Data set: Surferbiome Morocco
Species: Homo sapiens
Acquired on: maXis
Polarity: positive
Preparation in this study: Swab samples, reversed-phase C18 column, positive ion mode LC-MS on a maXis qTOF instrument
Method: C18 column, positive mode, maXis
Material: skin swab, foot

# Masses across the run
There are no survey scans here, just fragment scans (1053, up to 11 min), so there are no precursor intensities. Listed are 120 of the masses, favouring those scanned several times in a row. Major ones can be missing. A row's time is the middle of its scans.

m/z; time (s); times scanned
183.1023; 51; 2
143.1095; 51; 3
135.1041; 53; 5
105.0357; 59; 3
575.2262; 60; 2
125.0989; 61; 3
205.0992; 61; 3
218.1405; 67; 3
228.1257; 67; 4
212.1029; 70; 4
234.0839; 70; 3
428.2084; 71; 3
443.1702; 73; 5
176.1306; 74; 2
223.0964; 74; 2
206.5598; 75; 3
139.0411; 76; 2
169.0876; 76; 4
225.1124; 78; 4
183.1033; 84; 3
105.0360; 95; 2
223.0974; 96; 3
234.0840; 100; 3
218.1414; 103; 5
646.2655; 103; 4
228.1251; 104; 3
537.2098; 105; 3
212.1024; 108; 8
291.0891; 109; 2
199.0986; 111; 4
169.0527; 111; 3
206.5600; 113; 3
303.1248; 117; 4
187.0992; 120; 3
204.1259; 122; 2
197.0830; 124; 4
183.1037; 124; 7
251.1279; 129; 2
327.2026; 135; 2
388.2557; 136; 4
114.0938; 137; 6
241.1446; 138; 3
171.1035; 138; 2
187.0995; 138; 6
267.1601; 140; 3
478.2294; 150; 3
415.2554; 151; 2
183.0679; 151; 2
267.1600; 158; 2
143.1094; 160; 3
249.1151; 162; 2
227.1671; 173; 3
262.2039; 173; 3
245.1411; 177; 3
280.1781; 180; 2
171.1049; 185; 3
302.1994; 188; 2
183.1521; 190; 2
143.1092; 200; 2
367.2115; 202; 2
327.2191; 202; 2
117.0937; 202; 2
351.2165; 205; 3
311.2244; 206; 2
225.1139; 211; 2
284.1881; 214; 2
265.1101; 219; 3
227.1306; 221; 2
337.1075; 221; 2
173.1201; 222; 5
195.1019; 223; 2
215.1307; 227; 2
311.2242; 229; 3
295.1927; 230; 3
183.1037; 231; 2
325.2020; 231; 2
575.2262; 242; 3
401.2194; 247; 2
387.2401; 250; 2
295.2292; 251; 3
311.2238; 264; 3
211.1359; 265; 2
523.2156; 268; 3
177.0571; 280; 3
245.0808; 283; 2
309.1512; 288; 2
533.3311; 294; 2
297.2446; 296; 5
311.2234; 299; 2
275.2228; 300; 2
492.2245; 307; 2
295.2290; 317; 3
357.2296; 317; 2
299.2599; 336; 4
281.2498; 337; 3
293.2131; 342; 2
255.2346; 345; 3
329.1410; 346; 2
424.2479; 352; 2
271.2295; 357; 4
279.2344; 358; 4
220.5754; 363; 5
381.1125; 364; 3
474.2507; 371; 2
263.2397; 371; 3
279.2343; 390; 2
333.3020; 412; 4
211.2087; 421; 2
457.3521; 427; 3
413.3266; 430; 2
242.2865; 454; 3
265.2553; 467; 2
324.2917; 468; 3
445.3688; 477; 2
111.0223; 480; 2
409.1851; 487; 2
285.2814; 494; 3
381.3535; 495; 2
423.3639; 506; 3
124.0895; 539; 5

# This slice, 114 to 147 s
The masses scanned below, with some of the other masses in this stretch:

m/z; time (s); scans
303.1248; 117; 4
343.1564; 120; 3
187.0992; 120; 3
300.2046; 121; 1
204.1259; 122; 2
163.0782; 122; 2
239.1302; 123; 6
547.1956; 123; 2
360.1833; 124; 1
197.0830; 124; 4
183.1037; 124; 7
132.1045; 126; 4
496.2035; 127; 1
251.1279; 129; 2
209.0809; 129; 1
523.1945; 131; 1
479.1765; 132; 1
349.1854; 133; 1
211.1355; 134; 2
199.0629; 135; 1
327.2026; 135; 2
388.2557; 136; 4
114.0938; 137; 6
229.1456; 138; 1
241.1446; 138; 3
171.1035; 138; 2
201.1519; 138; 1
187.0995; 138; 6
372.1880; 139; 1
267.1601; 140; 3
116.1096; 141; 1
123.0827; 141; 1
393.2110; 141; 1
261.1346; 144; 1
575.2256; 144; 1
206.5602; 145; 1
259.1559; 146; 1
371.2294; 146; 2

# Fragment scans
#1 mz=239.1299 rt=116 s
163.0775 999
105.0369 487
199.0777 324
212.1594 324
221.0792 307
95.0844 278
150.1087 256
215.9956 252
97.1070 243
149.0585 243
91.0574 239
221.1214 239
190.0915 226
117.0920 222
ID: Tentative composition C13H19O4+. Much of the strong signal is not assigned to this ion.

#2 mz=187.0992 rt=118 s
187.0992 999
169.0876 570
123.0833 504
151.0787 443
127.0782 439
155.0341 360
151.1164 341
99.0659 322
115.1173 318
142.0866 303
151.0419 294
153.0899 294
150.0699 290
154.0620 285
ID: The ion is C9H15O4+. A better scan would help confirm this. Much of the strong signal is not assigned to this ion.

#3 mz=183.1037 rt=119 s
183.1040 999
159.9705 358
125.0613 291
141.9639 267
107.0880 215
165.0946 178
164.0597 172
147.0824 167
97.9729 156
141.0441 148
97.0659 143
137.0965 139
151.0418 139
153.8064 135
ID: Tentative composition C10H15O3+. Much of the strong signal is not assigned to this ion.

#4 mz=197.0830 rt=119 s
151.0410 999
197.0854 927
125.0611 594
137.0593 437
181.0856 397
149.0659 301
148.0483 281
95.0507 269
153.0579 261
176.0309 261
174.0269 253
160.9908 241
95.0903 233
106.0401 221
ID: Neutral losses: C2H6O to 151.0410. Ranked ion formulas (unconfirmed): C10H13O4+ 0.81. The first would be C10H12O4 as [M+H]+. Under C10H13O4+: fragment formulas: 151.0410 C8H7O3+, 137.0593 C8H9O2+, 125.0611 C7H9O2+, 95.0507 C6H7O+. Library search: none.

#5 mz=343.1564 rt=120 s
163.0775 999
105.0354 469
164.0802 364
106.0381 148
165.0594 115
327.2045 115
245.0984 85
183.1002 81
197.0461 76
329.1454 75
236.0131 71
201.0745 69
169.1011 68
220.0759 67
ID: Likely Di(propylene glycol) dibenzoate, CC(COCC(C)OC(=O)c1ccccc1)OC(=O)c1ccccc1 or a close isomer (C20H22O5, [M+H]+). (p = 0.74). Likely class: Benzene and substituted derivatives.
Peak assignments: 105.0354 = C7H5O+ | 163.0775 = C10H11O2+ | 169.1011 = C13H13+ | 197.0461 = C9H9O5+ | 245.0984 = C18H13O+
Chance of each structure for C20H22O5 [M+H]+: Di(propylene glycol) dibenzoate, CC(COCC(C)OC(=O)c1ccccc1)OC(=O)c1ccccc1 43% | 3-(3-benzoyloxypropoxy)propyl benzoate, O=C(OCCCOCCCOC(=O)c1ccccc1)c1ccccc1 8% | 2-(2-benzoyloxypropoxy)propyl benzoate, CC(COC(=O)c1ccccc1)OCC(C)OC(=O)c1ccccc1 7% | 3-(2-benzoyloxypropoxy)propyl benzoate, CC(COCCCOC(=O)c1ccccc1)OC(=O)c1ccccc1 4% | not listed 38%

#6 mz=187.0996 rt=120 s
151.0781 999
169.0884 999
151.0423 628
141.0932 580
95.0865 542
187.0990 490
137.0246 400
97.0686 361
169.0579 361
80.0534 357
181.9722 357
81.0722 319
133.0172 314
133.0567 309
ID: The ion is C9H15O4+. A better scan would help confirm this.

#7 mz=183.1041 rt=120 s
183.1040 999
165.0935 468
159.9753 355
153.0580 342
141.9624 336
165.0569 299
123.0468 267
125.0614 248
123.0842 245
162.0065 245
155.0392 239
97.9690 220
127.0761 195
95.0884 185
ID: The ion is C10H15O3+. A better scan would help confirm this. Much of the strong signal is not assigned to this ion.

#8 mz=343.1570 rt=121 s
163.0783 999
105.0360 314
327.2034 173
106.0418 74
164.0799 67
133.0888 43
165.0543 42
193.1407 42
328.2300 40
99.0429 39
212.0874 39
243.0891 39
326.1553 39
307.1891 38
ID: [M+H]+ of C20H22O5; best candidate, uncertain: Di(propylene glycol) dibenzoate, CC(COCC(C)OC(=O)c1ccccc1)OC(=O)c1ccccc1. (p = 0.54). Likely class: Benzene and substituted derivatives.
Peak assignments: 105.0360 = C7H5O+ | 163.0783 = C10H11O2+ | 165.0543 = C9H9O3+
Chance of each structure for C20H22O5 [M+H]+: Di(propylene glycol) dibenzoate, CC(COCC(C)OC(=O)c1ccccc1)OC(=O)c1ccccc1 54% | 2-(2-benzoyloxypropoxy)propyl benzoate, CC(COC(=O)c1ccccc1)OCC(C)OC(=O)c1ccccc1 7% | 3-(3-benzoyloxypropoxy)propyl benzoate, O=C(OCCCOCCCOC(=O)c1ccccc1)c1ccccc1 7% | not listed 32%

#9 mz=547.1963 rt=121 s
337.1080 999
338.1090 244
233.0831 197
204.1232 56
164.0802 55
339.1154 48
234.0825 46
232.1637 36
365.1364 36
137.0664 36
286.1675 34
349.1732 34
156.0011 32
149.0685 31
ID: Ranked ion formulas (unconfirmed): C26H31N2O11+ 0.12. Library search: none.

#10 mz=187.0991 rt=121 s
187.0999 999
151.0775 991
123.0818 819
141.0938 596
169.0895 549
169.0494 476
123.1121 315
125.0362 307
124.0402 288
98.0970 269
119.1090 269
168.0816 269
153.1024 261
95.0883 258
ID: Tentative composition C9H15O4+. Much of the strong signal is not assigned to this ion.

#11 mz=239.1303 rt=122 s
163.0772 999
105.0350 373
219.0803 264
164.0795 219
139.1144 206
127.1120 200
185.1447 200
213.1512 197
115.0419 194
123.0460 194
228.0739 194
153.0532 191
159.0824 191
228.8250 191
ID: Tentative composition C13H19O4+. A better scan would help confirm this. Much of the strong signal is not assigned to this ion.

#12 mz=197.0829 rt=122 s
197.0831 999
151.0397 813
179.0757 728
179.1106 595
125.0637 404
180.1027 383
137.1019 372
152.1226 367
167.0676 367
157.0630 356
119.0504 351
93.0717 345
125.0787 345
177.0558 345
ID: Tentative composition C10H13O4+. Much of the strong signal is not assigned to this ion.

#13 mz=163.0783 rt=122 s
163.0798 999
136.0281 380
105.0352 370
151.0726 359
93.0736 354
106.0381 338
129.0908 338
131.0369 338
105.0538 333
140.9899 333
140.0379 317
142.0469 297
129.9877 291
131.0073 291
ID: Neutral losses: H2S to 129.0908. Formula: undetermined. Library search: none.

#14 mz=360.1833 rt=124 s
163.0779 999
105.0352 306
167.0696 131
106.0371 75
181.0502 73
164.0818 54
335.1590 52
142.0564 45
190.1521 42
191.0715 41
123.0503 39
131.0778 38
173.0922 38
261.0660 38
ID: The ion is C20H26NO5+. (p = 0.91).
Peak assignments: 105.0352 = C7H5O+ | 163.0779 = C10H11O2+ | 181.0502 = C9H9O4+ | 191.0715 = C11H11O3+

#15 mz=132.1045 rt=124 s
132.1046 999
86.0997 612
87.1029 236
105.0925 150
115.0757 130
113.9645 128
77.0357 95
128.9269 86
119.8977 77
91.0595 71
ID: Neutral losses: HCN to 105.0925, CH2O2 to 86.0997. Small ions: 105.0925 C5H13O2+. Formula: undetermined. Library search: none.

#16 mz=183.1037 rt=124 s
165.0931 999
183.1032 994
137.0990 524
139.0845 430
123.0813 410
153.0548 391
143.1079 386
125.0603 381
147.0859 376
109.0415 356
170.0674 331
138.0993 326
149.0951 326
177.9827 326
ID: Tentative composition C10H15O3+.

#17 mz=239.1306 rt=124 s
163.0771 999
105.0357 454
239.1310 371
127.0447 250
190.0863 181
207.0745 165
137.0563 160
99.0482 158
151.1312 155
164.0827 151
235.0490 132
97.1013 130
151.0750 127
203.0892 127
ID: Tentative composition C13H19O4+. A better scan would help confirm this.

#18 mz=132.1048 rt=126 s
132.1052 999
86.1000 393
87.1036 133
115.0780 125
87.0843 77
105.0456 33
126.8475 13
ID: Neutral losses: NH3 to 115.0780, CH3NO to 87.0843, CH2O2 to 86.1000. Small ions: 115.0780 C6H11O2+. Formula: undetermined. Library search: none.

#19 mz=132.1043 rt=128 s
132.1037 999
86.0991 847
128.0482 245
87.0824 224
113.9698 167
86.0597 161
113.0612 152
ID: Tentative composition C6H14NO2+. A better scan would help confirm this.

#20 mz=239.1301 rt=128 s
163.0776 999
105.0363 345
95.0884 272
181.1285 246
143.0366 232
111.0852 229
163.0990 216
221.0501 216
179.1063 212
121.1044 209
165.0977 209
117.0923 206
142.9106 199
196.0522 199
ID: Tentative composition C13H19O4+. Much of the strong signal is not assigned to this ion.

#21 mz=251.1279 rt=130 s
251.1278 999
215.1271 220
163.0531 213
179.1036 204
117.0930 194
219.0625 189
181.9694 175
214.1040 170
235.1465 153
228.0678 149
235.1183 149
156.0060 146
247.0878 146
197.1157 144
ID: Tentative composition C12H20NaO4+. This ion alone may not settle the call. Much of the strong signal is not assigned to this ion.

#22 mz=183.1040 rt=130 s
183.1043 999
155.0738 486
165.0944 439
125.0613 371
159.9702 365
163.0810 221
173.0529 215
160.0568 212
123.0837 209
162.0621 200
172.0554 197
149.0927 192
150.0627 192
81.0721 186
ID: The ion is C10H15O3+. A better scan would help confirm this. Much of the strong signal is not assigned to this ion.

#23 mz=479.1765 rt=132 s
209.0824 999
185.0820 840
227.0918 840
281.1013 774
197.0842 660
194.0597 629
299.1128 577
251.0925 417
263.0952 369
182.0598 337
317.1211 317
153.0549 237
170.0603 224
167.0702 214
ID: C20H30O13, [M+H]+: Kelampayoside A or an isomer (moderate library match). C(OC1OCC(O)(CO)C1O)C1OC(Oc2cc(OC)c(OC)c(OC)c2)C(O)C(O)C1O The isomer 2-[(3,4,5-trihydroxyoxan-2-yl)oxymethyl]-6-(3,4,5-trimethoxyphenoxy)oxane-3,4,5-triol (COc1cc(OC2OC(COC3OCC(O)C(O)C3O)C(O)C(O)C2O)cc(OC)c1OC) fits about as well. Class: Organic oxygen compounds / Organooxygen compounds.
Peak assignments: 153.0549 = C8H9O3+ | 167.0702 = C9H11O3+ | 185.0820 = C9H13O4+ | 197.0842 = C10H13O4+ | 209.0824 = C11H13O4+ | 227.0918 = C11H15O5+ | 251.0925 = C13H15O5+ | 263.0952 = C14H15O5+ | 299.1128 = C14H19O7+

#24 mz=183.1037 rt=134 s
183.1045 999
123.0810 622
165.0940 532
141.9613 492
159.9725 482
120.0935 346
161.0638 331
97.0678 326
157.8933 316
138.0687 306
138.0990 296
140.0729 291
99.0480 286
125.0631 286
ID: Tentative composition C10H15O3+. Much of the strong signal is not assigned to this ion.

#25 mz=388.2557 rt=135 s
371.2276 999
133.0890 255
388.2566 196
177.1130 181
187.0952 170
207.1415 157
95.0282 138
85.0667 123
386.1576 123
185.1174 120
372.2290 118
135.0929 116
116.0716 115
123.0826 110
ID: Tentative composition C16H38NO9+. A better scan would help confirm this. (p = 0.88).
Peak assignments: 85.0667 = C5H9O+ | 123.0826 = C8H11O+ | 177.1130 = C8H17O4+ | 185.1174 = C10H17O3+ | 207.1415 = C13H19O2+ | 371.2276 = C16H35O9+ (NH3 lost) | 388.2566 = C16H38NO9+ (precursor)

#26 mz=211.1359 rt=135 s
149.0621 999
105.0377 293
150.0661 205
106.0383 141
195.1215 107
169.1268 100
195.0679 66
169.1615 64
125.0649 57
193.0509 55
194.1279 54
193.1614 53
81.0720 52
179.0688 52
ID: Likely formula C12H18O3 ([M+H]+, ion C12H19O3+). A better scan would help confirm this. (p = 0.78).
Peak assignments: 81.0720 = C6H9+ | 149.0621 = C9H9O2+
Chance of each structure for C12H18O3 [M+H]+: CC(=O)C=CC1C2(C)CC(O)CC1(C)O2 10% | not listed 90%

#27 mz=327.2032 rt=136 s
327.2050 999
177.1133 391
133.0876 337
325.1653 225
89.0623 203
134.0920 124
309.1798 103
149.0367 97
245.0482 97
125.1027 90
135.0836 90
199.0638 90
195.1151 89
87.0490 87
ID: [M+H]+ of C14H30O8; best candidate, uncertain: heptaethylene glycol, OCCOCCOCCOCCOCCOCCOCCO.

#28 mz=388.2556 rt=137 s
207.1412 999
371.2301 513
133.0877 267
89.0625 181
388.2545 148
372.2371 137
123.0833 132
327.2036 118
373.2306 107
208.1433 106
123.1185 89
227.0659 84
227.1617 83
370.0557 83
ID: [M+NH4]+ of C16H34O9, probably Octaethylene glycol, OCCOCCOCCOCCOCCOCCOCCOCCO. (p = 0.83). Likely class: Organooxygen compounds. A better scan would help confirm this.
Peak assignments: 123.1185 = C9H15+ | 133.0877 = C6H13O3+ | 207.1412 = C13H19O2+ | 327.2036 = C14H31O8+ (C2H7NO lost) | 371.2301 = C16H35O9+ (NH3 lost) | 388.2545 = C16H38NO9+ (precursor)
Chance of each structure for C16H34O9 [M+NH4]+: Octaethylene glycol, OCCOCCOCCOCCOCCOCCOCCOCCO 83% | not listed 17%

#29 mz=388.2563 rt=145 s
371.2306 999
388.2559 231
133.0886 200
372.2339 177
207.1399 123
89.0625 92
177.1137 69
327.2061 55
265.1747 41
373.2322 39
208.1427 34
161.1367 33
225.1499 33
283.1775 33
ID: [M+NH4]+ of C16H34O9, probably Octaethylene glycol, OCCOCCOCCOCCOCCOCCOCCOCCO. (p = 0.86). Likely class: Organooxygen compounds.
Peak assignments: 133.0886 = C6H13O3+ | 177.1137 = C8H17O4+ | 207.1399 = C13H19O2+ | 327.2061 = C14H31O8+ (C2H7NO lost) | 371.2306 = C16H35O9+ (NH3 lost) | 388.2559 = C16H38NO9+ (precursor)
Chance of each structure for C16H34O9 [M+NH4]+: Octaethylene glycol, OCCOCCOCCOCCOCCOCCOCCOCCO 86% | not listed 14%

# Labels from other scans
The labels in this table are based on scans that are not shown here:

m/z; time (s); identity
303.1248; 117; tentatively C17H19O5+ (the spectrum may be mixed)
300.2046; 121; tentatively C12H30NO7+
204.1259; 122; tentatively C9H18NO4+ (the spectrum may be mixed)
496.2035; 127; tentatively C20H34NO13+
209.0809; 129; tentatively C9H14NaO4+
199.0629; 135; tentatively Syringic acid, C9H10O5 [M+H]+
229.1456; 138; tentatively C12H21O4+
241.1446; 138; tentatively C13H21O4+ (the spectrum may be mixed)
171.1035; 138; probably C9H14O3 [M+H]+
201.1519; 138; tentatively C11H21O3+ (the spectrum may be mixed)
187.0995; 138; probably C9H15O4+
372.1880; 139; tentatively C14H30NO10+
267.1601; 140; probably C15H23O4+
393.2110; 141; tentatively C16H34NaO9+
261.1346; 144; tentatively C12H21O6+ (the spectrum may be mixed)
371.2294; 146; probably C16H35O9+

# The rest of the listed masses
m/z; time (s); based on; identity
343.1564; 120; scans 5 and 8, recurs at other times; likely Di(propylene glycol) dibenzoate or an isomer, C20H22O5 [M+H]+, usually a lab contaminant (perhaps background, or a peak's tail)
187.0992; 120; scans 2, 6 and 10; probably C9H15O4+ (the spectrum may be mixed)
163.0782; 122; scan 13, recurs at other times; unknown (perhaps background, or a peak's tail)
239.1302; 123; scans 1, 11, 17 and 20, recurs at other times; tentatively C13H19O4+ (the spectrum may be mixed) (perhaps background, or a peak's tail)
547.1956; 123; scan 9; unknown
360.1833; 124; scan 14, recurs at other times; C20H26NO5+ (perhaps background, or a peak's tail)
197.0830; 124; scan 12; tentatively C10H13O4+ (the spectrum may be mixed)
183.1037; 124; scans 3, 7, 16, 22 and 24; tentatively C10H15O3+ (the spectrum may be mixed)
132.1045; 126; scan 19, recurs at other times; tentatively C6H14NO2+ (perhaps background, or a peak's tail)
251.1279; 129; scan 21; tentatively C12H20NaO4+ (the spectrum may be mixed)
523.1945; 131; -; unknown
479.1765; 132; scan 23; tentatively Kelampayoside A or an isomer, C20H30O13 [M+H]+
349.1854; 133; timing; probably [M+Na]+ of the molecule that gives 327.2026 (tentatively heptaethylene glycol), usually a lab contaminant
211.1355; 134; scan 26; probably C12H18O3 [M+H]+
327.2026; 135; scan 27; tentatively heptaethylene glycol, C14H30O8 [M+H]+, usually a lab contaminant
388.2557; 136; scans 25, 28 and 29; likely Octaethylene glycol, C16H34O9 [M+NH4]+, usually a lab contaminant
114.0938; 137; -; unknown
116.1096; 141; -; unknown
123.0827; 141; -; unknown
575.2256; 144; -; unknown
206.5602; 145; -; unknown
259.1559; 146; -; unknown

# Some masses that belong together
- At 135 s, 2 masses probably come from one molecule, tentatively heptaethylene glycol (C14H30O8), usually a lab contaminant: 327.2026 [M+H]+ and 349.1854 [M+Na]+.